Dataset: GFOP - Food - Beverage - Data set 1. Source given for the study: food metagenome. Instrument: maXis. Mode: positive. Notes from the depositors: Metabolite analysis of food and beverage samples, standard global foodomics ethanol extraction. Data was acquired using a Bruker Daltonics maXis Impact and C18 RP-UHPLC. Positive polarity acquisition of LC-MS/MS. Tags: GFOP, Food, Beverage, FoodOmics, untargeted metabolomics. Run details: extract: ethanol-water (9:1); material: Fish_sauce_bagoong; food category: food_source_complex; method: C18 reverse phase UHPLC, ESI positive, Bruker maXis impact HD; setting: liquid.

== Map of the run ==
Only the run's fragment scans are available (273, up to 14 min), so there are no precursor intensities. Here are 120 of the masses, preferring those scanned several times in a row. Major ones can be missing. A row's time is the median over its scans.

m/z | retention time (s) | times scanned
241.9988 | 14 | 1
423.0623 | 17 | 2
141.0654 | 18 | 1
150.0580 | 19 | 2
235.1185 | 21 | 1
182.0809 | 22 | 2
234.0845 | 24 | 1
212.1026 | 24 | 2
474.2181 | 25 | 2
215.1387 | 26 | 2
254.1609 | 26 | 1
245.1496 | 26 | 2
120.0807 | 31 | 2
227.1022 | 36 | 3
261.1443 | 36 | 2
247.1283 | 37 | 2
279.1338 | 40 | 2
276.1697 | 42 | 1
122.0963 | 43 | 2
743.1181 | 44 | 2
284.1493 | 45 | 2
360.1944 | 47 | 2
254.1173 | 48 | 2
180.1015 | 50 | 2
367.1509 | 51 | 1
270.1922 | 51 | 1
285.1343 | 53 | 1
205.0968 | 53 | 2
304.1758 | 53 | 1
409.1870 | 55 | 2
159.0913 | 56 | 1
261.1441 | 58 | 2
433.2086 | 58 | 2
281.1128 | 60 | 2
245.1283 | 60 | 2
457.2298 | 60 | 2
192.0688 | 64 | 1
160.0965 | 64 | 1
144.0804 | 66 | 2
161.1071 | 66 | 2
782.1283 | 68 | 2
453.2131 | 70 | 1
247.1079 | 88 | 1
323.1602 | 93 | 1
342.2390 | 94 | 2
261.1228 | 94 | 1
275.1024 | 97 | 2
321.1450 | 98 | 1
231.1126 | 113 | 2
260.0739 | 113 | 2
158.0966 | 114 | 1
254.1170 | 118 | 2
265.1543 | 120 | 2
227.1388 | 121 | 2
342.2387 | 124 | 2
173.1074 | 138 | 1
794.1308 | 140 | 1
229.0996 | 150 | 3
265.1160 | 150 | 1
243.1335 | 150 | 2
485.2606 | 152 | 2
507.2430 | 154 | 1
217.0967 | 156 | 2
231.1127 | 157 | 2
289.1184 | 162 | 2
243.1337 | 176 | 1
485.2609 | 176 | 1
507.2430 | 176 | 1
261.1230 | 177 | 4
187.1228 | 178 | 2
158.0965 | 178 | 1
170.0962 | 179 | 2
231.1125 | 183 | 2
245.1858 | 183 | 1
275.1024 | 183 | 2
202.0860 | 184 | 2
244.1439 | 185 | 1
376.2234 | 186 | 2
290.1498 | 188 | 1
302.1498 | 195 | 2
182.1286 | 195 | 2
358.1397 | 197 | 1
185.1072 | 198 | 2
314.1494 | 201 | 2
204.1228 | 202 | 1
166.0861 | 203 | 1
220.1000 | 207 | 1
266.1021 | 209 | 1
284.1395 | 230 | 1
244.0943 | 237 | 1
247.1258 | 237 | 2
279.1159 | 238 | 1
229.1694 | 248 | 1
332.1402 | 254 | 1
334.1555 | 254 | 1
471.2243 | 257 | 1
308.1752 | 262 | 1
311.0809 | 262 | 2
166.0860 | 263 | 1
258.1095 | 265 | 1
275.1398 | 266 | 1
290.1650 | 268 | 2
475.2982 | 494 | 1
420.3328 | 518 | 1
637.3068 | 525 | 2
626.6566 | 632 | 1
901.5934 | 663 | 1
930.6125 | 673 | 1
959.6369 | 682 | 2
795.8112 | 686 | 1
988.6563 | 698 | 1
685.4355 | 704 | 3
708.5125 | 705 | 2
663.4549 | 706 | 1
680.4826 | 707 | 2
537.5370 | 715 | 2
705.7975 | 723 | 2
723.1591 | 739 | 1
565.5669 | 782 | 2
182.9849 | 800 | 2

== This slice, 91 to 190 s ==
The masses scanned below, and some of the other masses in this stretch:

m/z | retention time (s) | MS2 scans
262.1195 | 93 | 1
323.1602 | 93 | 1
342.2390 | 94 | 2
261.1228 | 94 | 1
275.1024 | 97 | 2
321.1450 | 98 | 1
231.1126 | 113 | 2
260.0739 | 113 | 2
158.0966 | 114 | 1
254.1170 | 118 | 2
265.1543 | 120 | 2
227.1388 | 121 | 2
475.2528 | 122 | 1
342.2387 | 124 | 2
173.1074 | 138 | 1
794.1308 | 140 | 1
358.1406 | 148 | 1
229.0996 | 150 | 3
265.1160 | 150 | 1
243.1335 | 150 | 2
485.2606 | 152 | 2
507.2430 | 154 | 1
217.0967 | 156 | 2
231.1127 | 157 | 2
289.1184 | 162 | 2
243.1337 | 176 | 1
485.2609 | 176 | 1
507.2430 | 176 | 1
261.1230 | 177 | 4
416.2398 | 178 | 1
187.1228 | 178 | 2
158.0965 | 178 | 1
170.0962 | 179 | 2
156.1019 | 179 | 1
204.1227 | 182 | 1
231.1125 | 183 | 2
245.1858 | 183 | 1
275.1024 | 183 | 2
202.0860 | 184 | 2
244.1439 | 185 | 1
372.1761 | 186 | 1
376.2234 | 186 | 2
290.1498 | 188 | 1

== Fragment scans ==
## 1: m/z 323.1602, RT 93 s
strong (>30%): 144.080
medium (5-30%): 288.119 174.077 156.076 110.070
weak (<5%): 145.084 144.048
Composition C16H23N2O5+; not identified further. This scan alone may not settle the call. (p = 0.93).
Peaks:
174.077 = C7H12NO4+
144.080 = C10H10N+

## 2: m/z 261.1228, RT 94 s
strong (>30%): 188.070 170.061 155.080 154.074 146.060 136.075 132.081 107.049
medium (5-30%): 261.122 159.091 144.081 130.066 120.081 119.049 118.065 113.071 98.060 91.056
cyclo(tyrosyl-prolyl), O=C1NC(Cc2ccc(O)cc2)C(=O)N2CCCC12 or a close isomer (C14H16N2O3, [M+H]+). (p = 0.97).
Peaks:
261.122 = C14H17N2O3+ (precursor)
188.070 = C11H10NO2+ loss of C3H7NO
170.061 = C11H8NO+ loss of C3H9NO2
159.091 = C10H11N2+
154.074 = C7H10N2O2+•
146.060 = C9H8NO+
144.081 = C10H10N+
136.075 = C8H10NO+
132.081 = C9H10N+
130.066 = C9H8N+
120.081 = C8H10N+
119.049 = C8H7O+
118.065 = C8H8N+
113.071 = C5H9N2O+
107.049 = C7H7O+
98.060 = C5H8NO+

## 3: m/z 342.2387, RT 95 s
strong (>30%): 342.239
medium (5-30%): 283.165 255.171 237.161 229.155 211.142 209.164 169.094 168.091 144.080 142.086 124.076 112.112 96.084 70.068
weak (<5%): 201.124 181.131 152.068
Losses from the precursor: C3H9N to 283.165. Fragments with one fitting formula: 124.076 C7H10NO+, 112.112 C7H14N+. Tentative formulas, best first: C17H32N3O4+, score 0.14.

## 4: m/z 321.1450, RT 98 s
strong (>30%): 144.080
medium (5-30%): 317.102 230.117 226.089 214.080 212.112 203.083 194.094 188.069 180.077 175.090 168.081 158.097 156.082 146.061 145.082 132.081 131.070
C16H21N2O5+; most likely C16H20N2O5 as [M+H]+. No structure assigned. (p = 0.86).
Peaks:
230.117 = C14H16NO2+ loss of C2H5NO3
168.081 = C12H10N+
158.097 = C11H12N+
144.080 = C10H10N+
132.081 = C9H10N+
131.070 = C6H11O3+
Structure candidates for C16H20N2O5 [M+H]+, most likely first:
O=C(O)C1Cc2c([nH]c3ccccc23)C(CC(O)C(O)CO)N1 (in silico), p=0.19
something else, p=0.81

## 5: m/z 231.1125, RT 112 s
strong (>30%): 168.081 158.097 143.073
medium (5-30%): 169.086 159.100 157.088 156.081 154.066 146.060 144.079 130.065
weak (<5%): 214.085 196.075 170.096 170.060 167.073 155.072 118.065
Level 2: Tetrahydroharman-3-carboxylic acid | C13H14N2O2 | [M+H]+ | CC1NC(C(=O)O)Cc2c1[nH]c1ccccc21 No standard was run, so an isomer is possible.
Peaks:
196.075 = C13H10NO+ loss of H2O + NH3
170.096 = C12H12N+ loss of CH3NO2
168.081 = C12H10N+ loss of CH5NO2
158.097 = C11H12N+ loss of C2H3NO2
157.088 = C11H11N+•
156.081 = C11H10N+ loss of C2H5NO2
154.066 = C11H8N+ loss of C2H7NO2
146.060 = C9H8NO+ loss of C4H7NO
143.073 = C10H9N+•
130.065 = C9H8N+ indolylmethyl (quinolinium)
118.065 = C8H8N+

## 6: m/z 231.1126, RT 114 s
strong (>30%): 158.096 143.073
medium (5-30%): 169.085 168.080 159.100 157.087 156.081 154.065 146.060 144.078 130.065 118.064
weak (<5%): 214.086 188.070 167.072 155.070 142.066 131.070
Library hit: Tetrahydroharman-3-carboxylic acid; C13H14N2O2; [M+H]+; CC1NC(C(=O)O)Cc2c1[nH]c1ccccc21.
Peaks:
214.086 = C13H12NO2+ loss of NH3
188.070 = C11H10NO2+ loss of C2H5N
168.080 = C12H10N+ loss of CH5NO2
158.096 = C11H12N+ loss of C2H3NO2
156.081 = C11H10N+ loss of C2H5NO2
154.065 = C11H8N+ loss of C2H7NO2
146.060 = C9H8NO+ loss of C4H7NO
143.073 = C10H9N+•
130.065 = C9H8N+ indolylmethyl (quinolinium)
118.064 = C8H8N+

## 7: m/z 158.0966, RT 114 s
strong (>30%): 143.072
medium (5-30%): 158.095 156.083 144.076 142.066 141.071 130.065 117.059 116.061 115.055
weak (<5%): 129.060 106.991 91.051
Composition C11H12N+; not identified further. Possibly formed in the source. (p = 0.97).
Peaks:
158.095 = C11H12N+ (precursor)
143.072 = C10H9N+•
141.071 = C11H9+ loss of NH3
130.065 = C9H8N+ loss of C2H4
115.055 = C9H7+ loss of C2H5N

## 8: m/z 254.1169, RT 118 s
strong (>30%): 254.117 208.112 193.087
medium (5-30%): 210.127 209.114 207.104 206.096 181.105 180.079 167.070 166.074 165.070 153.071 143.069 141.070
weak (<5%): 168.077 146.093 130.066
Ion formula probably C16H16NO2+. This spectrum alone may not be enough to confirm it. (p = 0.71).
Peaks:
254.117 = C16H16NO2+ (precursor)
210.127 = C15H16N+ loss of CO2
208.112 = C15H14N+ loss of CH2O2
207.104 = C15H13N+•
206.096 = C15H12N+ loss of CH4O2
165.070 = C13H9+ loss of C3H7NO2
141.070 = C11H9+
130.066 = C9H8N+

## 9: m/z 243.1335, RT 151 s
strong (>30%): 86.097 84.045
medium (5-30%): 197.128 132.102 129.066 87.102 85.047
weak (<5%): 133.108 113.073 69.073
Composition C11H19N2O4+; not identified further. (p = 1.00).
Peaks:
197.128 = C10H17N2O2+ loss of CH2O2
132.102 = C6H14NO2+
129.066 = C5H9N2O2+
86.097 = C5H12N+
84.045 = C4H6NO+

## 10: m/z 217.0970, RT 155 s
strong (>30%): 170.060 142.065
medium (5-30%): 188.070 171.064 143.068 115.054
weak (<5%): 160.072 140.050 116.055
C12H13N2O2+; most likely C12H12N2O2 as [M+H]+. No structure assigned. (p = 0.93).
Peaks:
188.070 = C11H10NO2+ loss of CH3N
170.060 = C11H8NO+ loss of CH5NO
142.065 = C10H8N+ loss of C2H5NO2
140.050 = C10H6N+ loss of C2H7NO2
115.054 = C9H7+
Structure candidates for C12H12N2O2 [M+H]+, most likely first:
2,3,4,5-tetrahydro-1H-pyrido[4,3-b]indole-6-carboxylic acid, O=C(O)c1cccc2c3c([nH]c12)CCNC3, p=0.10
something else, p=0.90

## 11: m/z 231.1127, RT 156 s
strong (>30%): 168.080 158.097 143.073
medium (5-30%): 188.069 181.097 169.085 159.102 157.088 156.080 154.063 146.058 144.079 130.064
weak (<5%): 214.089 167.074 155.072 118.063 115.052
C13H14N2O2, seen as [M+H]+. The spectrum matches Tetrahydroharman-3-carboxylic acid, C(=O)(O)C1Cc2c([nH]c3ccccc23)C(C)N1 (MSI level 2). Stereochemistry is not determined.
Peaks:
158.097 = C11H12N+ loss of C2H3NO2
143.073 = C10H9N+•
130.064 = C9H8N+ indolylmethyl (quinolinium)

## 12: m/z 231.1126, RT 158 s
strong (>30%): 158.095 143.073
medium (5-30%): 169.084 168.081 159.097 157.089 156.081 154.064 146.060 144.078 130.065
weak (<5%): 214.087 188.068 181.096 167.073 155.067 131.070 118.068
[M+H]+ of Tetrahydroharman-3-carboxylic acid (C13H14N2O2); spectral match. CC1NC(C(=O)O)Cc2c1[nH]c1ccccc21.
Peaks:
168.081 = C12H10N+ loss of CH5NO2
158.095 = C11H12N+ loss of C2H3NO2
157.089 = C11H11N+•
156.081 = C11H10N+ loss of C2H5NO2
146.060 = C9H8NO+ loss of C4H7NO
143.073 = C10H9N+•
130.065 = C9H8N+ indolylmethyl (quinolinium)

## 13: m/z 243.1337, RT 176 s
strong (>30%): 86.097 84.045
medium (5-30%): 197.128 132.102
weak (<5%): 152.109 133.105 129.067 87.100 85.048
Composition C11H19N2O4+; not identified further. This scan alone may not settle the call. (p = 0.98).
Peaks:
197.128 = C10H17N2O2+ loss of CH2O2
132.102 = C6H14NO2+
86.097 = C5H12N+
84.045 = C4H6NO+
Structure candidates for C11H18N2O4 [M+H]+, most likely first:
Pyroglutamylleucine, CC(C)CC(NC(=O)C1CCC(=O)N1)C(=O)O, p=0.20
PyroglutamylIsoleucine, CCC(C)C(NC(=O)C1CCC(=O)N1)C(=O)O, p=0.06
something else, p=0.74

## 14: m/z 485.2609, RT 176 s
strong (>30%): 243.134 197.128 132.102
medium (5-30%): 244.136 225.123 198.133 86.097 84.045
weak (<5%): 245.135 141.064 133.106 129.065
Ion formula probably C22H37N4O8+. (p = 0.90).
Peaks:
243.134 = C11H19N2O4+
225.123 = C11H17N2O3+
197.128 = C10H17N2O2+
132.102 = C6H14NO2+
129.065 = C5H9N2O2+
86.097 = C5H12N+

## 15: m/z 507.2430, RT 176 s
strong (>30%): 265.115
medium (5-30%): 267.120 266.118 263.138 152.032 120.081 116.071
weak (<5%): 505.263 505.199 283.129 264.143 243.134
Ion formula probably C22H36N4NaO8+. (p = 0.80).
Peaks:
265.115 = C11H18N2NaO4+
263.138 = C14H19N2O3+
152.032 = C5H7NNaO3+
120.081 = C8H10N+
116.071 = C5H10NO2+

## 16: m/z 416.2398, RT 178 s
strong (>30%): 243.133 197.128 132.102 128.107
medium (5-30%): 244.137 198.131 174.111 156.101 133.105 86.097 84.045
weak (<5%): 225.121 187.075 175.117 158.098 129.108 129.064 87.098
C19H34N3O7+; most likely C19H33N3O7 as [M+H]+. No structure assigned. (p = 0.80).
Peaks:
243.133 = C11H19N2O4+
197.128 = C10H17N2O2+
132.102 = C6H14NO2+
128.107 = C7H14NO+
86.097 = C5H12N+
84.045 = C4H6NO+

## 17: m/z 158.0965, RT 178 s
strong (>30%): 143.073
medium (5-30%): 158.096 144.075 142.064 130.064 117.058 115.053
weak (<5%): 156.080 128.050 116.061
Composition C11H12N+; not identified further. Possibly formed in the source. (p = 1.00).
Peaks:
158.096 = C11H12N+ (precursor)
143.073 = C10H9N+•
142.064 = C10H8N+ loss of CH4
115.053 = C9H7+ loss of C2H5N

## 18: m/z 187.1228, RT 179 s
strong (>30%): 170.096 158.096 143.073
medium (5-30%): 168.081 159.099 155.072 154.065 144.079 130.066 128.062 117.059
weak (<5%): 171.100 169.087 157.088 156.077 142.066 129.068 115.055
Tentatively Tetrahydroharman, CC1NCCc2c1[nH]c1ccccc21 (C12H14N2, [M+H]+). (p = 0.63).
Peaks:
170.096 = C12H12N+ loss of NH3
158.096 = C11H12N+ loss of CH3N
155.072 = C11H9N+•
143.073 = C10H9N+•
142.066 = C10H8N+ loss of C2H7N
130.066 = C9H8N+ loss of C3H7N
Structure candidates for C12H14N2 [M+H]+, most likely first:
Tetrahydroharman, CC1NCCc2c1[nH]c1ccccc21, p=0.63
1-methyl-2,3,4,5-tetrahydro-1H-pyrido[4,3-b]indole, CC1NCCc2[nH]c3ccccc3c21, p=0.06
something else, p=0.31

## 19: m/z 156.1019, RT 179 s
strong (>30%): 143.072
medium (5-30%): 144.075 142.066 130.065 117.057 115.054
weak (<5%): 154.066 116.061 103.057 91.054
No confident match or formula.

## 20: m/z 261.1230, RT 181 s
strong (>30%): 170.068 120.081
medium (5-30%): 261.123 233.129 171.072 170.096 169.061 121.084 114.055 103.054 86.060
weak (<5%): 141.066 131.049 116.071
C14H16N2O3, [M+H]+: cyclo(Phe-4-Hyp) or an isomer (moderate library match). O=C1NC(Cc2ccccc2)C(=O)N2CC(O)CC12.
Peaks:
261.123 = C14H17N2O3+ (precursor)
233.129 = C13H17N2O2+ loss of CO
170.068 = C7H10N2O3+•
131.049 = C9H7O+
120.081 = C8H10N+
114.055 = C5H8NO2+
103.054 = C8H7+

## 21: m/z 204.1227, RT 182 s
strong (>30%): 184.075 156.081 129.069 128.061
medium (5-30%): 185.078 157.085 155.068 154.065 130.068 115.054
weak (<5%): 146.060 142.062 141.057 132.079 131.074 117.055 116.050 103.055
Not annotated.

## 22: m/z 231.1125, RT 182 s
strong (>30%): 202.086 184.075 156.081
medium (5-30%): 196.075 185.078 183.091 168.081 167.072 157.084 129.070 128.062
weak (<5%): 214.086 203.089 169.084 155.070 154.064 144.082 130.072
Level 3: related to the [M+H]+ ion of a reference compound, COC(=O)C1(C)NCCc2c1[nH]c1ccccc21, with -CH2 (-14.0157 Da). Formula C13H14N2O2, [M+H]+. Reads as one CH2 fewer (demethylated form or lower homolog). Treat the relationship as a lead only.
Peaks:
214.086 = C13H12NO2+ loss of NH3
202.086 = C12H12NO2+ loss of CH3N
196.075 = C13H10NO+ loss of H2O + NH3
184.075 = C12H10NO+ loss of CH5NO
168.081 = C12H10N+ loss of CH5NO2
156.081 = C11H10N+ loss of C2H5NO2
154.064 = C11H8N+ loss of C2H7NO2
144.082 = C10H10N+ loss of C3H5NO2
129.070 = C10H9+

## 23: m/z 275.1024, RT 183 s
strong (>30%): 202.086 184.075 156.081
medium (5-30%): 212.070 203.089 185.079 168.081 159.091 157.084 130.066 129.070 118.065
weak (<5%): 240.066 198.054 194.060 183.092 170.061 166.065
Formula C14H14N2O4 ([M+H]+), rings plus double bonds: 9. No structure assigned.
Peaks:
240.066 = C14H10NO3+ loss of H2O + NH3
212.070 = C13H10NO2+ loss of CH5NO2
202.086 = C12H12NO2+ loss of C2H3NO2
194.060 = C13H8NO+
184.075 = C12H10NO+ loss of C2H5NO3
183.092 = C12H11N2+ loss of C2H4O4
168.081 = C12H10N+
159.091 = C10H11N2+
156.081 = C11H10N+
130.066 = C9H8N+
129.070 = C10H9+
118.065 = C8H8N+

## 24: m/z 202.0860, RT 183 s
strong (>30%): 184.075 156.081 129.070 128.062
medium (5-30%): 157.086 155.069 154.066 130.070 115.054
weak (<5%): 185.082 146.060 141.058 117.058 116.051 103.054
Losses from the precursor: H2O to 184.075, CH2O2 to 156.081. Tentative formulas, best first: C12H12NO2+, score 0.98. The first would be C12H11NO2 as [M+H]+. Under C12H12NO2+: assigned ions: 184.075 C12H10NO+, 156.081 C11H10N+, 129.070 C10H9+, 115.054 C9H7+.

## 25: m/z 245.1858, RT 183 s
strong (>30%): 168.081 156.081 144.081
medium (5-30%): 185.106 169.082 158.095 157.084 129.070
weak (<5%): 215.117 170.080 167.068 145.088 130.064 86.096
Composition C12H25N2O3+; not identified further. This scan alone may not settle the call. Some main peaks are unassigned, so the spectrum may be mixed.

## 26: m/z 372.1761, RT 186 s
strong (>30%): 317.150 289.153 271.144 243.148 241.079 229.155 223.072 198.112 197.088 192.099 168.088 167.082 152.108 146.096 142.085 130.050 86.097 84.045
Fragments with one fitting formula: 168.088 C6H10N5O+, 146.096 C10H12N+, 130.050 C5H8NO3+.

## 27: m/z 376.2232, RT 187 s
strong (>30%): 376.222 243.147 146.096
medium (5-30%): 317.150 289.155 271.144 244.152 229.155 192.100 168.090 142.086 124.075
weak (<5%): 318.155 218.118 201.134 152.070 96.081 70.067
Losses from the precursor: C3H9N to 317.150. Fragments with one fitting formula: 142.086 C7H12NO2+, 96.081 C6H10N+.

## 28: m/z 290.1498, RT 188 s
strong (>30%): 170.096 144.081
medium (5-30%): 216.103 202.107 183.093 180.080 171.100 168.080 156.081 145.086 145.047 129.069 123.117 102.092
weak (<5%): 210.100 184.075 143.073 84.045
Ion formula probably C15H20N3O3+. (p = 0.56).
Peaks:
180.080 = C13H10N+
170.096 = C12H12N+
168.080 = C12H10N+
156.081 = C11H10N+
144.081 = C10H10N+
129.069 = C10H9+
123.117 = C9H15+
102.092 = C5H12NO+
84.045 = C4H6NO+

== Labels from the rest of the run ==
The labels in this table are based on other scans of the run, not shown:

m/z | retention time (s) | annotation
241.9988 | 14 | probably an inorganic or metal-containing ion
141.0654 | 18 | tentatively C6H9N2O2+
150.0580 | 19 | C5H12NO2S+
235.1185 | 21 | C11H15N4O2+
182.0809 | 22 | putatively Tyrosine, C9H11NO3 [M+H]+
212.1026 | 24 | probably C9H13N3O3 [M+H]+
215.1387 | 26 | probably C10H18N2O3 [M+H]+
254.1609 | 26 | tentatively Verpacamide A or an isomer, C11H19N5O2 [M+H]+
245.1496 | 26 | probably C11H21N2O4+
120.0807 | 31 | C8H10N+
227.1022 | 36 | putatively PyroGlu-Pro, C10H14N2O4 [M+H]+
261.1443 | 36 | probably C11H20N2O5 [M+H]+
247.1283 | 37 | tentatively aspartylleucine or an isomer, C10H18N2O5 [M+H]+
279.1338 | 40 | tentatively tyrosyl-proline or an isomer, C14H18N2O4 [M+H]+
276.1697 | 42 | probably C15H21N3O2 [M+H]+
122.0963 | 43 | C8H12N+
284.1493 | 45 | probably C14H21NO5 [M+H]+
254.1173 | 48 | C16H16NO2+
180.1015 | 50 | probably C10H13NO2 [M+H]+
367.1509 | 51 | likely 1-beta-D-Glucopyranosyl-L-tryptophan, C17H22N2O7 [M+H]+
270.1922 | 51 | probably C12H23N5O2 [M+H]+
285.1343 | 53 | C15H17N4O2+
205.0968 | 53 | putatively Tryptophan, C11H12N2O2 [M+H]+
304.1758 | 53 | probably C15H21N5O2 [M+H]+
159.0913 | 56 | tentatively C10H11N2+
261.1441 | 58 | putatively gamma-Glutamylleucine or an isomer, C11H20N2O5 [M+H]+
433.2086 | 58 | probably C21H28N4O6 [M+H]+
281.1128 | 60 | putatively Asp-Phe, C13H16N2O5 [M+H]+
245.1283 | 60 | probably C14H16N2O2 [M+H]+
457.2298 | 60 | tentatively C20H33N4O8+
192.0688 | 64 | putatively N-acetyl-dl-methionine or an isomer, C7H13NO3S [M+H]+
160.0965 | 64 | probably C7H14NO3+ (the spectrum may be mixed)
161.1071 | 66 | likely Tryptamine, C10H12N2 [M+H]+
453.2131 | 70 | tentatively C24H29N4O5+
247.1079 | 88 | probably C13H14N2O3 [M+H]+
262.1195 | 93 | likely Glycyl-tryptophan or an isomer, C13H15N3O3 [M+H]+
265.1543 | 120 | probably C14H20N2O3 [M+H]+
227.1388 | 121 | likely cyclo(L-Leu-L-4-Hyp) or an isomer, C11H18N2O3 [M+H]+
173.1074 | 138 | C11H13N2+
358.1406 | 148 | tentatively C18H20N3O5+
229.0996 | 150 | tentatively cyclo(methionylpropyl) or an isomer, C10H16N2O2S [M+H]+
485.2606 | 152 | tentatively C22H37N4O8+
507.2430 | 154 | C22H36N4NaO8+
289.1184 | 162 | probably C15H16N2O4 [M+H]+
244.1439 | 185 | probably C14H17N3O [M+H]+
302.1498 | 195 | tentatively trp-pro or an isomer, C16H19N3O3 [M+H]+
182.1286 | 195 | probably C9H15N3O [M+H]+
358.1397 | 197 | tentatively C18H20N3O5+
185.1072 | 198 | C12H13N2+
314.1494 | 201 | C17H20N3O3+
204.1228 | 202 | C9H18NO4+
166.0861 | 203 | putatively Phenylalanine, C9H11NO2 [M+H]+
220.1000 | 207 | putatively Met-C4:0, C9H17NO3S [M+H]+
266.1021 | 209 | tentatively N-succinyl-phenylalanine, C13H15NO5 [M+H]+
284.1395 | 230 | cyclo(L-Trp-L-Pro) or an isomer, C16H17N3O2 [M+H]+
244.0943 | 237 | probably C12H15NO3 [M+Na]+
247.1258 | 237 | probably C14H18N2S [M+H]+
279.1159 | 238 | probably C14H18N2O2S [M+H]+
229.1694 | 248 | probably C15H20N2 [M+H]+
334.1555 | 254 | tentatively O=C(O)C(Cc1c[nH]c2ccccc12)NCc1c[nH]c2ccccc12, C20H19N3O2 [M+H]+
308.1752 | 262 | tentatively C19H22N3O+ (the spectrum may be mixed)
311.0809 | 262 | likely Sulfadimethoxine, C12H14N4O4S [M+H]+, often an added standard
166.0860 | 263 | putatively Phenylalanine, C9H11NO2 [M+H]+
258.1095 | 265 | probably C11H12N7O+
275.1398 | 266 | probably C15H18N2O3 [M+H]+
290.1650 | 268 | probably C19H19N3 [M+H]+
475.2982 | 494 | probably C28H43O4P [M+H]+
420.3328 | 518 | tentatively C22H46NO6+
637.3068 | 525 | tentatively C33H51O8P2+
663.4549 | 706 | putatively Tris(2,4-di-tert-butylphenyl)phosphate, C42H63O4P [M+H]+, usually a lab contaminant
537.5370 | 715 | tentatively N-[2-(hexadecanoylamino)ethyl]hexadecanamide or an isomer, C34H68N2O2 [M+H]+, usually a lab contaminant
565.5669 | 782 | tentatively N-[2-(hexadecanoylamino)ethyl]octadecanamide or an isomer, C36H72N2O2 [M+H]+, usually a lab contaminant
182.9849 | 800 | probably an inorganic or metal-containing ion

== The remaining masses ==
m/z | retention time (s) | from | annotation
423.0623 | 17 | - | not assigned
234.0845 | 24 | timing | probably [M+Na]+ of the molecule that gives 212.1026 (C9H13N3O3)
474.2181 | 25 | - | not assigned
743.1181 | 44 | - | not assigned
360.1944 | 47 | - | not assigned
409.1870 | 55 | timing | probably [2M+H]+ of the molecule that gives 205.0968 (putatively Tryptophan)
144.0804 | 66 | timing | probably [M+H-NH3]+ of the molecule that gives 161.1071 (likely Tryptamine)
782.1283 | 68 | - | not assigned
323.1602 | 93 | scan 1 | probably C16H23N2O5+
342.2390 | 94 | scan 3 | not assigned
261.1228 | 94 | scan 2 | cyclo(tyrosyl-prolyl) or an isomer, C14H16N2O3 [M+H]+
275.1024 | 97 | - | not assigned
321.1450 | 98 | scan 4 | probably C16H20N2O5 [M+H]+
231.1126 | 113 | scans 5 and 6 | putatively Tetrahydroharman-3-carboxylic acid, C13H14N2O2 [M+H]+
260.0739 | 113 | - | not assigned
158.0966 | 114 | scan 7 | probably C11H12N+
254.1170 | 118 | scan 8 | tentatively C16H16NO2+
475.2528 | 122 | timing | probably [2M+Na]+ of the molecule that gives 227.1388 (likely cyclo(L-Leu-L-4-Hyp) or an isomer)
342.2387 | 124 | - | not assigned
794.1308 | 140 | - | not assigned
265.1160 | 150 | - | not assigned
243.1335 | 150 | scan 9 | C11H19N2O4+
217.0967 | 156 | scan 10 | probably C12H12N2O2 [M+H]+
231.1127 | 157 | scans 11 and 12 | putatively Tetrahydroharman-3-carboxylic acid, C13H14N2O2 [M+H]+
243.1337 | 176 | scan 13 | probably C11H19N2O4+
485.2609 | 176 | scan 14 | tentatively C22H37N4O8+
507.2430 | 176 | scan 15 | tentatively C22H36N4NaO8+
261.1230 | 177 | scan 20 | tentatively cyclo(Phe-4-Hyp) or an isomer, C14H16N2O3 [M+H]+
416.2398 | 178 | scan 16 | probably C19H33N3O7 [M+H]+
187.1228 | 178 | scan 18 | tentatively Tetrahydroharman, C12H14N2 [M+H]+
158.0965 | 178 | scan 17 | C11H12N+
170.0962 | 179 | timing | probably [M+H-NH3]+ of the molecule that gives 187.1228 (tentatively Tetrahydroharman)
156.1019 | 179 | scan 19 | not assigned
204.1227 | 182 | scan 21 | not assigned
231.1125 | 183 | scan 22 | probably C13H14N2O2 [M+H]+
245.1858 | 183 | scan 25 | probably C12H25N2O3+ (the spectrum may be mixed)
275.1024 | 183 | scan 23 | probably C14H14N2O4 [M+H]+
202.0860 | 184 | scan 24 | not assigned
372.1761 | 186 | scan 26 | not assigned
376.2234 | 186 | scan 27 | not assigned
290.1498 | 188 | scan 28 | tentatively C15H20N3O3+
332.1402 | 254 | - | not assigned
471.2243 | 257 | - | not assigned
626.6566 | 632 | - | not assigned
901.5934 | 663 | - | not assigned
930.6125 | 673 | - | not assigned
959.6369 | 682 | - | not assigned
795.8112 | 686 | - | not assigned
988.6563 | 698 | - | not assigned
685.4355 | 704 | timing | probably [M+Na]+ of the molecule that gives 663.4549 (putatively Tris(2,4-di-tert-butylphenyl)phosphate), usually a lab contaminant
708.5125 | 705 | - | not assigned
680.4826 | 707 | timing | probably [M+NH4]+ of the molecule that gives 663.4549 (putatively Tris(2,4-di-tert-butylphenyl)phosphate), usually a lab contaminant
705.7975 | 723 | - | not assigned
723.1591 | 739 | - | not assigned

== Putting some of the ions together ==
- At 24 s, 2 masses probably come from one molecule, C9H13N3O3: 212.1026 [M+H]+ and 234.0845 [M+Na]+.
- At 53 s, 2 masses probably come from one molecule, putatively Tryptophan (C11H12N2O2): 205.0968 [M+H]+ and 409.1870 [2M+H]+.
- At 66 s, 2 masses probably come from one molecule, likely Tryptamine (C10H12N2): 161.1071 [M+H]+ and 144.0804 [M+H-NH3]+.
- At 121 s, 2 masses probably come from one molecule, likely cyclo(L-Leu-L-4-Hyp) or an isomer (C11H18N2O3): 227.1388 [M+H]+ and 475.2528 [2M+Na]+.
- At 178 s, 2 masses probably come from one molecule, tentatively Tetrahydroharman (C12H14N2): 187.1228 [M+H]+ and 170.0962 [M+H-NH3]+.
- At 706 s, 3 masses probably come from one molecule, putatively Tris(2,4-di-tert-butylphenyl)phosphate (C42H63O4P), usually a lab contaminant: 663.4549 [M+H]+, 685.4355 [M+Na]+ and 680.4826 [M+NH4]+.